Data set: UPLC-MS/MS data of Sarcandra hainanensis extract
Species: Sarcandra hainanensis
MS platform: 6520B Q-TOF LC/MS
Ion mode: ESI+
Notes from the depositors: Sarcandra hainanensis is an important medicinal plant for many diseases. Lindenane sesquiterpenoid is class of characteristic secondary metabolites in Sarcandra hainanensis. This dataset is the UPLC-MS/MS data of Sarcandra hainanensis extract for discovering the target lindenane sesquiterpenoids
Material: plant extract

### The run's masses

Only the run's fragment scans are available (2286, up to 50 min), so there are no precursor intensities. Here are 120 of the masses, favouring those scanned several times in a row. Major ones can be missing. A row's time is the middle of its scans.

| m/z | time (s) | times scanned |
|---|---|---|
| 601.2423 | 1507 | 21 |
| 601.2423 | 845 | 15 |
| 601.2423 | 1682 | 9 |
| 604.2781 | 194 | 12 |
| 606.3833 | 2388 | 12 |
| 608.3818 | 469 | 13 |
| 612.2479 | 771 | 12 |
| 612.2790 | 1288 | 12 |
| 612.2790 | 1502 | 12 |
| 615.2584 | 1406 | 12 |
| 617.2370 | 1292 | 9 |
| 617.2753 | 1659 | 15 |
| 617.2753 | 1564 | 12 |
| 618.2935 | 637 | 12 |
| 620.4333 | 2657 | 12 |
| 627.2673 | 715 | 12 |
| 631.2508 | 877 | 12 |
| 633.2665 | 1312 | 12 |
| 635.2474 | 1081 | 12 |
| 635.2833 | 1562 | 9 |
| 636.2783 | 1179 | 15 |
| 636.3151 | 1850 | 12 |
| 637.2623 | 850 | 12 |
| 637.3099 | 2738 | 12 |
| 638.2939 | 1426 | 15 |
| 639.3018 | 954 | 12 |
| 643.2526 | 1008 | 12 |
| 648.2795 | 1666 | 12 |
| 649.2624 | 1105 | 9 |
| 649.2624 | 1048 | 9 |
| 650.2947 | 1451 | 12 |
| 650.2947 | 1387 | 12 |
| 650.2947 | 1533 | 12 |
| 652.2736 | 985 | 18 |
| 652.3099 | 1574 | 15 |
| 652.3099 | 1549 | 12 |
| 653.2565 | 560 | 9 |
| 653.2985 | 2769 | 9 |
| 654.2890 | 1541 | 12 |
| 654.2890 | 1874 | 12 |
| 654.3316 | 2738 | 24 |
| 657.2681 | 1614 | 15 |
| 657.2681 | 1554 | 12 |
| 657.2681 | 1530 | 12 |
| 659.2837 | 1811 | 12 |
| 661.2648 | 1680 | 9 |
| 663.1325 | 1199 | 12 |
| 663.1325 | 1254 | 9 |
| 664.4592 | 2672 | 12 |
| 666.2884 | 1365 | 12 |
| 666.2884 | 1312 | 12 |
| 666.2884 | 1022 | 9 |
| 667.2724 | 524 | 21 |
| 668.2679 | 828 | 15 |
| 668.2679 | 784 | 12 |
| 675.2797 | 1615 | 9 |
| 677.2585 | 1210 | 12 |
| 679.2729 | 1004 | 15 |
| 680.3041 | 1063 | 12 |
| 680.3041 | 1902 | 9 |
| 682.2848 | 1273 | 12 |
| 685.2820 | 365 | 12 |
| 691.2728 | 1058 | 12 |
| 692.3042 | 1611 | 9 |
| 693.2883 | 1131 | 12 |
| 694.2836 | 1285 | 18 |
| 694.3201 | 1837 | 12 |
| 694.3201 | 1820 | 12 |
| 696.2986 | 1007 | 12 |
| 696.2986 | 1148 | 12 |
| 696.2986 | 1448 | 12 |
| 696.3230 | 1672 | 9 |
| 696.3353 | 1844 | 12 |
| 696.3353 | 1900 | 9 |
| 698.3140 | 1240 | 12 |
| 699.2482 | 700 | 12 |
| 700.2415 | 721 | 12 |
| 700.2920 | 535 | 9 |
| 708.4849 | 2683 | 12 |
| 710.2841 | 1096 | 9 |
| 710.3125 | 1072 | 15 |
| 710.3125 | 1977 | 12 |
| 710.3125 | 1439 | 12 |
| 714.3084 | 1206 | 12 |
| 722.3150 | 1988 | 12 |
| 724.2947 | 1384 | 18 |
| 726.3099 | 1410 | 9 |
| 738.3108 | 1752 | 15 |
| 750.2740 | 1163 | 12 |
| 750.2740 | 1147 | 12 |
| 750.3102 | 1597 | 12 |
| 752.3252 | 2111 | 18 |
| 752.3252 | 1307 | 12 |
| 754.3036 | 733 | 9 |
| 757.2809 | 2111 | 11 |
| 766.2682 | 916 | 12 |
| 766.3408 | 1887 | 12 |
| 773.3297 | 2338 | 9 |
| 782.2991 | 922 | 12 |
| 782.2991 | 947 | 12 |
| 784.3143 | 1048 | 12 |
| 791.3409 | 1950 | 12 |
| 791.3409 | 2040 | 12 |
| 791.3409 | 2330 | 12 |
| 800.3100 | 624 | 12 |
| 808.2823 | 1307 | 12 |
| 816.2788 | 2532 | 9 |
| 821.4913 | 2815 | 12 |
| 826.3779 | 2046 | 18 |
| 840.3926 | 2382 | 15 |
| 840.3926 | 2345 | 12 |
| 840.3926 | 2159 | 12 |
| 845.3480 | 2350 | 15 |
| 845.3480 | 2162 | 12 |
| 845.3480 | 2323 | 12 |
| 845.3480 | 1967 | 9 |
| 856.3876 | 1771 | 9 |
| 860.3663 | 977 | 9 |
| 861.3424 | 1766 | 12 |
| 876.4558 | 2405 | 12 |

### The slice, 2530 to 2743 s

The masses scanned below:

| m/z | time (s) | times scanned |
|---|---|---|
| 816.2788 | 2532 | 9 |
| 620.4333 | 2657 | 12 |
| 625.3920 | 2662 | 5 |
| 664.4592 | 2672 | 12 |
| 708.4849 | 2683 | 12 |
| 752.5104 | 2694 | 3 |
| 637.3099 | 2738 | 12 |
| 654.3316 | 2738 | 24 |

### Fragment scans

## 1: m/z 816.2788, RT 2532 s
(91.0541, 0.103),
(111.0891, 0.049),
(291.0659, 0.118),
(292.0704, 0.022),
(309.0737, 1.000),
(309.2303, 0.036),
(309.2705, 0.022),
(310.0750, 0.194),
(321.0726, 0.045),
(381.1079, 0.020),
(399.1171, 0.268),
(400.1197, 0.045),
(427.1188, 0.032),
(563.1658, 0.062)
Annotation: Tentatively O=C(Cc1ccccc1)Oc1c(OC(=O)Cc2ccccc2)c(-c2ccc(O)cc2)c(OC(=O)Cc2ccccc2)c(OC(=O)Cc2ccccc2)c1-c1ccc(O)cc1 (C50H38O10, [M+NH4]+). Estimated probability 0.50.
Peak formulas, by exact mass: m/z 91.0541 C7H7+; m/z 309.0737 C18H13O5+; m/z 321.0726 C19H13O5+
Structure candidates for C50H38O10 [M+NH4]+, most likely first: O=C(Cc1ccccc1)Oc1c(OC(=O)Cc2ccccc2)c(-c2ccc(O)cc2)c(OC(=O)Cc2ccccc2)c(OC(=O)Cc2ccccc2)c1-c1ccc(O)cc1, p=50%; other, p=50%

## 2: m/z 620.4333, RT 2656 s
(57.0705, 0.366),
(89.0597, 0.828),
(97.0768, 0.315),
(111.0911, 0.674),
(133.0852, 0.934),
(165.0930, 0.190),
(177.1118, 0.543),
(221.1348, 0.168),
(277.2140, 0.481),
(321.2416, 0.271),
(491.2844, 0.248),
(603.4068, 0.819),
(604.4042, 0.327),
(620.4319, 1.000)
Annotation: The ion is C32H62NO10+. Estimated probability 0.98.
Peak formulas, by exact mass: m/z 57.0705 C4H9+; m/z 89.0597 C4H9O2+; m/z 133.0852 C6H13O3+; m/z 177.1118 C8H17O4+; m/z 277.2140 C18H29O2+; m/z 321.2416 C20H33O3+; m/z 491.2844 C24H43O10+ (C8H19N lost); m/z 603.4068 C32H59O10+ (NH3 lost); m/z 604.4042 C31H58NO10+ (CH4 lost); m/z 620.4319 C32H62NO10+ precursor

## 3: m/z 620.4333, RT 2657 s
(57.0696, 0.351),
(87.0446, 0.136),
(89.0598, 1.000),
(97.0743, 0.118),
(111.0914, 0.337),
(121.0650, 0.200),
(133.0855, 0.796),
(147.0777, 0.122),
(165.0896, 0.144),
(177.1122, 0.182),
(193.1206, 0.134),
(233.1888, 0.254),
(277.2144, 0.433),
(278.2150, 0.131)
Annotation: C32H62NO10+; most likely C32H58O10 as [M+NH4]+. No structure assigned. Estimated probability 0.95.
Peak formulas, by exact mass: m/z 57.0696 C4H9+; m/z 87.0446 C4H7O2+; m/z 89.0598 C4H9O2+; m/z 121.0650 C8H9O+; m/z 133.0855 C6H13O3+; m/z 165.0896 C10H13O2+; m/z 177.1122 C8H17O4+; m/z 193.1206 C12H17O2+; m/z 233.1888 C16H25O+; m/z 277.2144 C18H29O2+
Structure candidates for C32H58O10 [M+NH4]+, most likely first: Igepal CA, CC(C)(C)CC(C)(C)c1ccc(OCCOCCOCCOCCOCCOCCOCCOCCOCCO)cc1, p=48%; CCCCCCCCc1ccc(OCCOCCOCCOCCOCCOCCOCCOCCOCCO)cc1, p=10%; other, p=42%

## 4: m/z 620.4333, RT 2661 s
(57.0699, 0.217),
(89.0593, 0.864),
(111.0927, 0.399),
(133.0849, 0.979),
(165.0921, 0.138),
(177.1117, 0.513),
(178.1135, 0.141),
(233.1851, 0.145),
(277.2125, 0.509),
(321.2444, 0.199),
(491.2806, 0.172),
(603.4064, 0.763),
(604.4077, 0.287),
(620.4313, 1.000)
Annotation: The ion is C32H62NO10+. Estimated probability 0.98.
Peak formulas, by exact mass: m/z 57.0699 C4H9+; m/z 89.0593 C4H9O2+; m/z 133.0849 C6H13O3+; m/z 177.1117 C8H17O4+; m/z 321.2444 C23H31N+•; m/z 491.2806 C24H43O10+ (C8H19N lost); m/z 603.4064 C32H59O10+ (NH3 lost); m/z 620.4313 C32H62NO10+ precursor

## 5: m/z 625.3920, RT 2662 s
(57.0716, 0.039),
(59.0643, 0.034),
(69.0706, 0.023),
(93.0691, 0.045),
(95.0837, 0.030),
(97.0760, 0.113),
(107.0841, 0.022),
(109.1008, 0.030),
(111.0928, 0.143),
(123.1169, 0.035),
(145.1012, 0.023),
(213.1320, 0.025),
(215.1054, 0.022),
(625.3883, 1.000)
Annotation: Elutes with scan 3, and together they fit one molecule, C32H58O10, as [M+NH4]+ there and [M+Na]+ here. So this ion is probably C32H58NaO10+.

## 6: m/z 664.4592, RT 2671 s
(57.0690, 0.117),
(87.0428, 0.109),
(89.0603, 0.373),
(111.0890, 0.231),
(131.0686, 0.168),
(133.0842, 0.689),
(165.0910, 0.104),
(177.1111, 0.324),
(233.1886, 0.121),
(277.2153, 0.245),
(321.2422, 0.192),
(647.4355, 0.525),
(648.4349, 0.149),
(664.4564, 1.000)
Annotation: Tentatively Oxtoxynol-10, CC(C)(C)CC(C)(C)c1ccc(OCCOCCOCCOCCOCCOCCOCCOCCOCCOCCO)cc1 (C34H62O11, [M+NH4]+). Estimated probability 0.57. Class: Benzene and substituted derivatives.
Peak formulas, by exact mass: m/z 57.0690 C4H9+; m/z 87.0428 C4H7O2+; m/z 89.0603 C4H9O2+; m/z 131.0686 C6H11O3+; m/z 133.0842 C6H13O3+; m/z 165.0910 C10H13O2+; m/z 177.1111 C8H17O4+; m/z 233.1886 C16H25O+; m/z 277.2153 C18H29O2+; m/z 321.2422 C20H33O3+; m/z 647.4355 C34H63O11+ (NH3 lost); m/z 664.4564 C34H66NO11+ precursor
Structure candidates for C34H62O11 [M+NH4]+, most likely first: Oxtoxynol-10, CC(C)(C)CC(C)(C)c1ccc(OCCOCCOCCOCCOCCOCCOCCOCCOCCOCCO)cc1, p=57%; CCCCCCCCc1ccc(OCCOCCOCCOCCOCCOCCOCCOCCOCCOCCO)cc1, p=6%; CCCCCC(C)(C)c1ccc(OCCOCCOCCOCCOCCOCCOCCOCCOCCOCCO)cc1, p=4%; CC(C)(C)c1ccc(OCCOCCOCCOCCOCCOCCOCCOCCOCCOCCO)c(C(C)(C)C)c1, p=3%; other, p=30%

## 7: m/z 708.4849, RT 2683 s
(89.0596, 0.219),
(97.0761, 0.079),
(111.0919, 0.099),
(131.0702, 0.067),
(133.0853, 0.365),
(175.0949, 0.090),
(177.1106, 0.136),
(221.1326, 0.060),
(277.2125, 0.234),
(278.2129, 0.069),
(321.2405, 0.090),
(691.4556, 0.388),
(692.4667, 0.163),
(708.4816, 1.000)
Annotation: Tentative composition C36H70NO12+. Estimated probability 0.80.
Peak formulas, by exact mass: m/z 89.0596 C4H9O2+; m/z 131.0702 C6H11O3+; m/z 133.0853 C6H13O3+; m/z 175.0949 C8H15O4+; m/z 177.1106 C8H17O4+; m/z 221.1326 C17H17+; m/z 321.2405 C20H33O3+; m/z 691.4556 C36H67O12+ (NH3 lost); m/z 708.4816 C36H70NO12+ precursor
Structure candidates for C36H66O12 [M+NH4]+, most likely first: CCCCCCCCc1ccc(OCCOCCOCCOCCOCCOCCOCCOCCOCCOCCOCCO)cc1, p=5%; Octoxynol-11, CC(C)(C)CC(C)(C)c1ccc(OCCOCCOCCOCCOCCOCCOCCOCCOCCOCCOCCO)cc1, p=5%; other, p=90%

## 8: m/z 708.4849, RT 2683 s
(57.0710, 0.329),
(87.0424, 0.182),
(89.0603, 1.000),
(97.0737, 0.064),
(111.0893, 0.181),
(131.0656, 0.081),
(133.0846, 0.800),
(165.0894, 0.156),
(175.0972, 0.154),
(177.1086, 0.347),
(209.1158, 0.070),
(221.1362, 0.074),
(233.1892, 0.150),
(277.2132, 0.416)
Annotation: Tentatively Octoxynol-11, CC(C)(C)CC(C)(C)c1ccc(OCCOCCOCCOCCOCCOCCOCCOCCOCCOCCOCCO)cc1 (C36H66O12, [M+NH4]+). Estimated probability 0.55.
Peak formulas, by exact mass: m/z 87.0424 C4H7O2+; m/z 89.0603 C4H9O2+; m/z 133.0846 C6H13O3+; m/z 165.0894 C10H13O2+; m/z 175.0972 C11H13NO+•; m/z 209.1158 C12H17O3+; m/z 221.1362 C10H21O5+; m/z 233.1892 C16H25O+; m/z 277.2132 C18H29O2+
Structure candidates for C36H66O12 [M+NH4]+, most likely first: Octoxynol-11, CC(C)(C)CC(C)(C)c1ccc(OCCOCCOCCOCCOCCOCCOCCOCCOCCOCCOCCO)cc1, p=55%; CCCCCCCCc1ccc(OCCOCCOCCOCCOCCOCCOCCOCCOCCOCCOCCO)cc1, p=8%; other, p=37%

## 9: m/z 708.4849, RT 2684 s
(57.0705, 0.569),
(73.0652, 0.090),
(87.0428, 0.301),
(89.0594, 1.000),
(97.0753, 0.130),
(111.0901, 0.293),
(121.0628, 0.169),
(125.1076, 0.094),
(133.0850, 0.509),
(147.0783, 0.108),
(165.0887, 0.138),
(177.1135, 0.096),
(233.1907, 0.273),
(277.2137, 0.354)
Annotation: Likely Octoxynol-11, CC(C)(C)CC(C)(C)c1ccc(OCCOCCOCCOCCOCCOCCOCCOCCOCCOCCOCCO)cc1 (C36H66O12, [M+NH4]+). Estimated probability 0.73.
Peak formulas, by exact mass: m/z 57.0705 C4H9+; m/z 73.0652 C4H9O+; m/z 87.0428 C4H7O2+; m/z 89.0594 C4H9O2+; m/z 133.0850 C6H13O3+; m/z 277.2137 C18H29O2+
Structure candidates for C36H66O12 [M+NH4]+, most likely first: Octoxynol-11, CC(C)(C)CC(C)(C)c1ccc(OCCOCCOCCOCCOCCOCCOCCOCCOCCOCCOCCO)cc1, p=73%; CCCCCCCCc1ccc(OCCOCCOCCOCCOCCOCCOCCOCCOCCOCCOCCO)cc1, p=3%; other, p=24%

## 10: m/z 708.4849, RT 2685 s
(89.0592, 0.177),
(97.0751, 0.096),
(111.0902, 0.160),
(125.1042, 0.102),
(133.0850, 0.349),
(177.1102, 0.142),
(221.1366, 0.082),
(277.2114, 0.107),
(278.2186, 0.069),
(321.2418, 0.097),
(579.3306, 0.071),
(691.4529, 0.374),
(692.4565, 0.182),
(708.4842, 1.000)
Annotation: Tentative composition C36H70NO12+. Estimated probability 0.57.
Peak formulas, by exact mass: m/z 89.0592 C4H9O2+; m/z 133.0850 C6H13O3+; m/z 177.1102 C8H17O4+; m/z 221.1366 C10H21O5+; m/z 321.2418 C20H33O3+; m/z 579.3306 C28H51O12+ (C8H19N lost); m/z 708.4842 C36H70NO12+ precursor

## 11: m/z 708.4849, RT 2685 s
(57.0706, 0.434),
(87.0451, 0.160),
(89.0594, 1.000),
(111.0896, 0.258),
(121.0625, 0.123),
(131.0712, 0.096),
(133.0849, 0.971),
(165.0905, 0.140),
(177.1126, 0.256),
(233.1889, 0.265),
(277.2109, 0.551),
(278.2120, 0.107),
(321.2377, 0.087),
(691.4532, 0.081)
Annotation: Tentatively Octoxynol-11, CC(C)(C)CC(C)(C)c1ccc(OCCOCCOCCOCCOCCOCCOCCOCCOCCOCCOCCO)cc1 (C36H66O12, [M+NH4]+). Estimated probability 0.62.
Peak formulas, by exact mass: m/z 57.0706 C4H9+; m/z 89.0594 C4H9O2+; m/z 133.0849 C6H13O3+; m/z 165.0905 C10H13O2+; m/z 177.1126 C8H17O4+; m/z 233.1889 C16H25O+
Structure candidates for C36H66O12 [M+NH4]+, most likely first: Octoxynol-11, CC(C)(C)CC(C)(C)c1ccc(OCCOCCOCCOCCOCCOCCOCCOCCOCCOCCOCCO)cc1, p=62%; CCCCCCCCc1ccc(OCCOCCOCCOCCOCCOCCOCCOCCOCCOCCOCCO)cc1, p=3%; other, p=35%

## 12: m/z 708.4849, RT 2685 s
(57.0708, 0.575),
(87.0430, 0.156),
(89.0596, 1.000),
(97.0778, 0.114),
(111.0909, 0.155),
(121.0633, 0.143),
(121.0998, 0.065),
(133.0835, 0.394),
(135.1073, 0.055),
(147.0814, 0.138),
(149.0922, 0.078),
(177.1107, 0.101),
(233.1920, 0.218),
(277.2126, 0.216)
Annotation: Likely Octoxynol-11, CC(C)(C)CC(C)(C)c1ccc(OCCOCCOCCOCCOCCOCCOCCOCCOCCOCCOCCO)cc1 (C36H66O12, [M+NH4]+). Estimated probability 0.73.
Peak formulas, by exact mass: m/z 57.0708 C4H9+; m/z 87.0430 C4H7O2+; m/z 89.0596 C4H9O2+; m/z 121.0633 C8H9O+; m/z 121.0998 C9H13+; m/z 177.1107 C8H17O4+; m/z 277.2126 C18H29O2+
Structure candidates for C36H66O12 [M+NH4]+, most likely first: Octoxynol-11, CC(C)(C)CC(C)(C)c1ccc(OCCOCCOCCOCCOCCOCCOCCOCCOCCOCCOCCO)cc1, p=73%; CCCCCCCCc1ccc(OCCOCCOCCOCCOCCOCCOCCOCCOCCOCCOCCO)cc1, p=3%; other, p=24%

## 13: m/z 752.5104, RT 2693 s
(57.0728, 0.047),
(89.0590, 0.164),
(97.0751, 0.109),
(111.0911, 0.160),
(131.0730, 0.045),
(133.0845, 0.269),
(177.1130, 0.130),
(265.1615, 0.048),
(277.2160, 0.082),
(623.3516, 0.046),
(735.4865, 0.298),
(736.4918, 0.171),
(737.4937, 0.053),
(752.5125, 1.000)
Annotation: Tentative composition C38H74NO13+. Estimated probability 0.57.
Peak formulas, by exact mass: m/z 89.0590 C4H9O2+; m/z 131.0730 C9H9N+•; m/z 133.0845 C6H13O3+; m/z 177.1130 C11H15NO+•; m/z 265.1615 C12H25O6+; m/z 277.2160 C18H29O2+; m/z 735.4865 C38H71O13+ (NH3 lost); m/z 752.5125 C38H74NO13+ precursor
Structure candidates for C38H70O13 [M+NH4]+, most likely first: CCCCCCCCc1ccc(OCCOCCOCCOCCOCCOCCOCCOCCOCCOCCOCCOCCO)cc1, p=13%; CC(C)(C)CC(C)(C)c1ccc(OCCOCCOCCOCCOCCOCCOCCOCCOCCOCCOCCOCCO)cc1, p=8%; other, p=79%

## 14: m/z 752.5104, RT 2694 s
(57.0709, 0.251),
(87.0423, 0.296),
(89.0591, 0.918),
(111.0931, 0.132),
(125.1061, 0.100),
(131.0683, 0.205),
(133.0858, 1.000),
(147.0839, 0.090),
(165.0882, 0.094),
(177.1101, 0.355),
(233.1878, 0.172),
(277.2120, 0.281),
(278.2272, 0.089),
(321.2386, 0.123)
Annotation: Likely CC(C)(C)CC(C)(C)c1ccc(OCCOCCOCCOCCOCCOCCOCCOCCOCCOCCOCCOCCO)cc1 (C38H70O13, [M+NH4]+). Estimated probability 0.71. Class: Benzene and substituted derivatives. This scan alone may not settle the call.
Peak formulas, by exact mass: m/z 89.0591 C4H9O2+; m/z 133.0858 C6H13O3+; m/z 177.1101 C8H17O4+; m/z 233.1878 C16H25O+; m/z 321.2386 C20H33O3+
Structure candidates for C38H70O13 [M+NH4]+, most likely first: CC(C)(C)CC(C)(C)c1ccc(OCCOCCOCCOCCOCCOCCOCCOCCOCCOCCOCCOCCO)cc1, p=71%; CCCCCCCCc1ccc(OCCOCCOCCOCCOCCOCCOCCOCCOCCOCCOCCOCCO)cc1, p=3%; other, p=26%

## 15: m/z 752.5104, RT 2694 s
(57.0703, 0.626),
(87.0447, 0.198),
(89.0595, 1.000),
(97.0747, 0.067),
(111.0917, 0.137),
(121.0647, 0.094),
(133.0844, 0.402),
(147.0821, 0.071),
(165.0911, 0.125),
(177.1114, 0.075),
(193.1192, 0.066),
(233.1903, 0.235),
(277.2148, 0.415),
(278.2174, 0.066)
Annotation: Likely CC(C)(C)CC(C)(C)c1ccc(OCCOCCOCCOCCOCCOCCOCCOCCOCCOCCOCCOCCO)cc1 (C38H70O13, [M+NH4]+). Estimated probability 0.73.
Peak formulas, by exact mass: m/z 57.0703 C4H9+; m/z 87.0447 C4H7O2+; m/z 89.0595 C4H9O2+; m/z 121.0647 C8H9O+; m/z 133.0844 C6H13O3+; m/z 165.0911 C10H13O2+; m/z 177.1114 C8H17O4+; m/z 233.1903 C16H25O+; m/z 277.2148 C18H29O2+
Structure candidates for C38H70O13 [M+NH4]+, most likely first: CC(C)(C)CC(C)(C)c1ccc(OCCOCCOCCOCCOCCOCCOCCOCCOCCOCCOCCOCCO)cc1, p=73%; CCCCCCCCc1ccc(OCCOCCOCCOCCOCCOCCOCCOCCOCCOCCOCCOCCO)cc1, p=4%; other, p=23%

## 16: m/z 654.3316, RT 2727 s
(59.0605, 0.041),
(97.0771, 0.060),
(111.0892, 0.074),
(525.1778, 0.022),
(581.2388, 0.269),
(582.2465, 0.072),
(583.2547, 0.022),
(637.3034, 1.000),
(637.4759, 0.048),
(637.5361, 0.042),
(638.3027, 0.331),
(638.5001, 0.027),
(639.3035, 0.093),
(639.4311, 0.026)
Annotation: C33H54NO8P2+; most likely C33H50O8P2 as [M+NH4]+. No structure assigned. This scan alone may not settle the call. Estimated probability 0.70.
Peak formulas, by exact mass: m/z 581.2388 C29H43O8P2+ (C4H11N lost); m/z 637.3034 C33H51O8P2+ (NH3 lost)
Structure candidates for C33H50O8P2 [M+NH4]+, most likely first: CC(C)(C)c1ccc(OP2(=O)OCC3(CO2)COP(=O)(Oc2ccc(C(C)(C)C)cc2C(C)(C)C)OC3)c(C(C)(C)C)c1, p=29%; other, p=71%

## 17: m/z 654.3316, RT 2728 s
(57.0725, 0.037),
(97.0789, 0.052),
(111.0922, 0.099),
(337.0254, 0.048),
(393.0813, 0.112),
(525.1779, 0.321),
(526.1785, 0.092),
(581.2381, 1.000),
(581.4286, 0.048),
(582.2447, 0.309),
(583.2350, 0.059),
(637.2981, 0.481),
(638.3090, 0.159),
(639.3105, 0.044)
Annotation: C33H54NO8P2+; most likely C33H50O8P2 as [M+NH4]+. No structure assigned. This scan alone may not settle the call. Estimated probability 0.70.
Peak formulas, by exact mass: m/z 393.0813 C15H23O8P2+; m/z 525.1779 C25H35O8P2+ (C8H19N lost); m/z 581.2381 C29H43O8P2+ (C4H11N lost); m/z 582.2447 C29H44O8P2+•; m/z 637.2981 C33H51O8P2+ (NH3 lost); m/z 638.3090 C33H52O8P2+•
Structure candidates for C33H50O8P2 [M+NH4]+, most likely first: CC(C)(C)c1ccc(OP2(=O)OCC3(CO2)COP(=O)(Oc2ccc(C(C)(C)C)cc2C(C)(C)C)OC3)c(C(C)(C)C)c1, p=29%; other, p=71%

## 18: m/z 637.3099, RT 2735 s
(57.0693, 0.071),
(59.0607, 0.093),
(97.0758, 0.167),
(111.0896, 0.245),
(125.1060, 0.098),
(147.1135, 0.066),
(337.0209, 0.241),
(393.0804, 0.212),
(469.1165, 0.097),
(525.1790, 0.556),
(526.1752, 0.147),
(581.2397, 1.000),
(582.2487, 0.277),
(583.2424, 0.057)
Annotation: Elutes with scan 16, and together they fit one molecule, C33H50O8P2, as [M+NH4]+ there and [M+H]+ here. From this scan alone: Fragments with one fitting formula: 97.0758 C5H9N2+, 59.0607 C2H7N2+, 57.0693 C4H9+. Formula: undetermined. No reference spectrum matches.

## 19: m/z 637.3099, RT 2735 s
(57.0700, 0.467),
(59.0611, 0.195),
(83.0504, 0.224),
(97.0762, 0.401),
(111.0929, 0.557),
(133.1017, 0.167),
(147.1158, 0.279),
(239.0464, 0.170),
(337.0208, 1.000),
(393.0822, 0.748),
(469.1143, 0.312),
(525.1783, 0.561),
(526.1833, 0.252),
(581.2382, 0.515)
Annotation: Elutes with scan 16, and together they fit one molecule, C33H50O8P2, as [M+NH4]+ there and [M+H]+ here. Without that clue: Fragments with one fitting formula: 147.1158 C11H15+, 133.1017 C10H13+, 97.0762 C5H9N2+, 59.0611 C2H7N2+, 57.0700 C4H9+. Formula: undetermined. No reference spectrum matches.

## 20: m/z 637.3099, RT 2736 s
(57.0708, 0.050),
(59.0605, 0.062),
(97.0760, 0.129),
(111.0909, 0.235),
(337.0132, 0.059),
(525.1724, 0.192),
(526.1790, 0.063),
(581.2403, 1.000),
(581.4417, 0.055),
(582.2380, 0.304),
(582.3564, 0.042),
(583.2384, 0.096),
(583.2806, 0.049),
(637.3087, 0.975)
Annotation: Comes out with scan 16, and the two masses fit one molecule, C33H50O8P2, as [M+NH4]+ there and [M+H]+ here. Without that clue: Fragments with one fitting formula: 111.0909 C6H11N2+, 97.0760 C5H9N2+, 59.0605 C2H7N2+, 57.0708 C4H9+. Formula: undetermined. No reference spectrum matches.

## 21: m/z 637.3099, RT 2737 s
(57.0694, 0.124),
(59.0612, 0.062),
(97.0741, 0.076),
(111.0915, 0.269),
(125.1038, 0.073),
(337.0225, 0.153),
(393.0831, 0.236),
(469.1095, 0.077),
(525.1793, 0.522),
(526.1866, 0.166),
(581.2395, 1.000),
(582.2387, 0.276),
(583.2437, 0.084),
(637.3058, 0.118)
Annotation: Comes out with scan 16, and together they fit one molecule, C33H50O8P2, as [M+NH4]+ there and [M+H]+ here. Without that clue: Fragments with one fitting formula: 111.0915 C6H11N2+, 59.0612 C2H7N2+, 57.0694 C4H9+. Formula: undetermined. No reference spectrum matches.

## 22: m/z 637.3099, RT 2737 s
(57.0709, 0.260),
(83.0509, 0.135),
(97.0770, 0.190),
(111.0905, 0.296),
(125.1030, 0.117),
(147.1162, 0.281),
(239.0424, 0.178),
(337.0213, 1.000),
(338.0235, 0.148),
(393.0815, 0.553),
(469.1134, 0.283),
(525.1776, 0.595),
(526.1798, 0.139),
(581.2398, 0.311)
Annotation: Appears at about the same time as scan 16, and together they fit one molecule, C33H50O8P2, as [M+NH4]+ there and [M+H]+ here. From this scan alone: Fragments with one fitting formula: 147.1162 C11H15+. Formula: undetermined. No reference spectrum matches.

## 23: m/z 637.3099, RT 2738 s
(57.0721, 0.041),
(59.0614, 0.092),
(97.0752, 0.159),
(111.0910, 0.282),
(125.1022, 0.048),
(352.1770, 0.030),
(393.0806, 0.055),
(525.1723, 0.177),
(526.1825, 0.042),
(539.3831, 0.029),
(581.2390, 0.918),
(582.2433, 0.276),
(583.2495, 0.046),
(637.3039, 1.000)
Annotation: Comes out with scan 16, and together they fit one molecule, C33H50O8P2, as [M+NH4]+ there and [M+H]+ here. Without that clue: Fragments with one fitting formula: 111.0910 C6H11N2+, 97.0752 C5H9N2+. Formula: undetermined. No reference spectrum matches.

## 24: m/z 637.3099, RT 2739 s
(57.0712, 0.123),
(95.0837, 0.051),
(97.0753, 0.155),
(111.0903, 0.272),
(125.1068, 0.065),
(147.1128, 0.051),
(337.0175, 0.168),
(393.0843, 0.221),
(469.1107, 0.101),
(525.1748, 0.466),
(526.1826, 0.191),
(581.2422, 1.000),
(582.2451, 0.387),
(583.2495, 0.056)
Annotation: Elutes with scan 16, and together they fit one molecule, C33H50O8P2, as [M+NH4]+ there and [M+H]+ here. From this scan alone: Fragments with one fitting formula: 125.1068 C7H13N2+, 97.0753 C5H9N2+. Formula: undetermined. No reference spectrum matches.

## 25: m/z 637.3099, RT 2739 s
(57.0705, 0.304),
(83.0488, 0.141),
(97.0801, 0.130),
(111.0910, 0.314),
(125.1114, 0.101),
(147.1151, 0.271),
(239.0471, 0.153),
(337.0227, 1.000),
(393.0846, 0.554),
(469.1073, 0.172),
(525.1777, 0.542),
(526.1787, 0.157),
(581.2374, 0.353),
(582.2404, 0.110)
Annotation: Elutes with scan 16, and the two masses fit one molecule, C33H50O8P2, as [M+NH4]+ there and [M+H]+ here. From this scan alone: Fragments with one fitting formula: 111.0910 C6H11N2+, 57.0705 C4H9+. Formula: undetermined. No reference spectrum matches.

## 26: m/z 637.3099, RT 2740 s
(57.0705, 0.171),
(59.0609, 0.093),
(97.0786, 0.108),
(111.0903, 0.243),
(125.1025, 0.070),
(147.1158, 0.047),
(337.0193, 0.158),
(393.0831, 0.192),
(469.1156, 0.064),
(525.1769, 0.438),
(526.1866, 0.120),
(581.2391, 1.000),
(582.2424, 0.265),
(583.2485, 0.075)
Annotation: This mass peaks at the same time as that of scan 16, and the two masses fit one molecule, C33H50O8P2, as [M+NH4]+ there and [M+H]+ here. From this scan alone: Fragments with one fitting formula: 59.0609 C2H7N2+, 57.0705 C4H9+. Formula: undetermined. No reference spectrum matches.

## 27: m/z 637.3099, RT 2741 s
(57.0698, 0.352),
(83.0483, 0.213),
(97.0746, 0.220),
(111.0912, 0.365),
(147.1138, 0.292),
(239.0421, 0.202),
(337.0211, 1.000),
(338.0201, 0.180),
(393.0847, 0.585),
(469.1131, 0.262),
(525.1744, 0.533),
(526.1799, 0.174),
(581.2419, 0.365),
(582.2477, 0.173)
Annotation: This mass peaks at the same time as that of scan 16, and the two masses fit one molecule, C33H50O8P2, as [M+NH4]+ there and [M+H]+ here. Going by this scan only: Fragments with one fitting formula: 111.0912 C6H11N2+, 57.0698 C4H9+. Formula: undetermined. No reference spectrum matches.

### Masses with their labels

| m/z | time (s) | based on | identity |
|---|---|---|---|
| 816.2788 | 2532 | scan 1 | tentatively O=C(Cc1ccccc1)Oc1c(OC(=O)Cc2ccccc2)c(-c2ccc(O)cc2)c(OC(=O)Cc2ccccc2)c(OC(=O)Cc2ccccc2)c1-c1ccc(O)cc1, C50H38O10 [M+NH4]+ |
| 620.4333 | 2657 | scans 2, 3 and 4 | probably C32H58O10 [M+NH4]+ |
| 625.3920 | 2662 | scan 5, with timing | probably [M+Na]+ of the molecule that gives 620.4333 (C32H58O10) |
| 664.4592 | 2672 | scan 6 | tentatively Oxtoxynol-10, C34H62O11 [M+NH4]+, usually a lab contaminant |
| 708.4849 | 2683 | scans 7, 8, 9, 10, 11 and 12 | likely Octoxynol-11, C36H66O12 [M+NH4]+, usually a lab contaminant |
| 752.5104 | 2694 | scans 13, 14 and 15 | likely CC(C)(C)CC(C)(C)c1ccc(OCCOCCOCCOCCOCCOCCOCCOCCOCCOCCOCCOCCO)cc1, C38H70O13 [M+NH4]+, usually a lab contaminant |
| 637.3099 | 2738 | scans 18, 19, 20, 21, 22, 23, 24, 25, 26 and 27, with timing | probably [M+H]+ of the molecule that gives 654.3316 (C33H50O8P2) |
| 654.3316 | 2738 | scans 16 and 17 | probably C33H50O8P2 [M+NH4]+ |

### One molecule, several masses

- At 2657 s, 2 masses probably come from one molecule, C32H58O10: 620.4333 [M+NH4]+ and 625.3920 [M+Na]+.
- At 2738 s, 2 masses probably come from one molecule, C33H50O8P2: 654.3316 [M+NH4]+ and 637.3099 [M+H]+.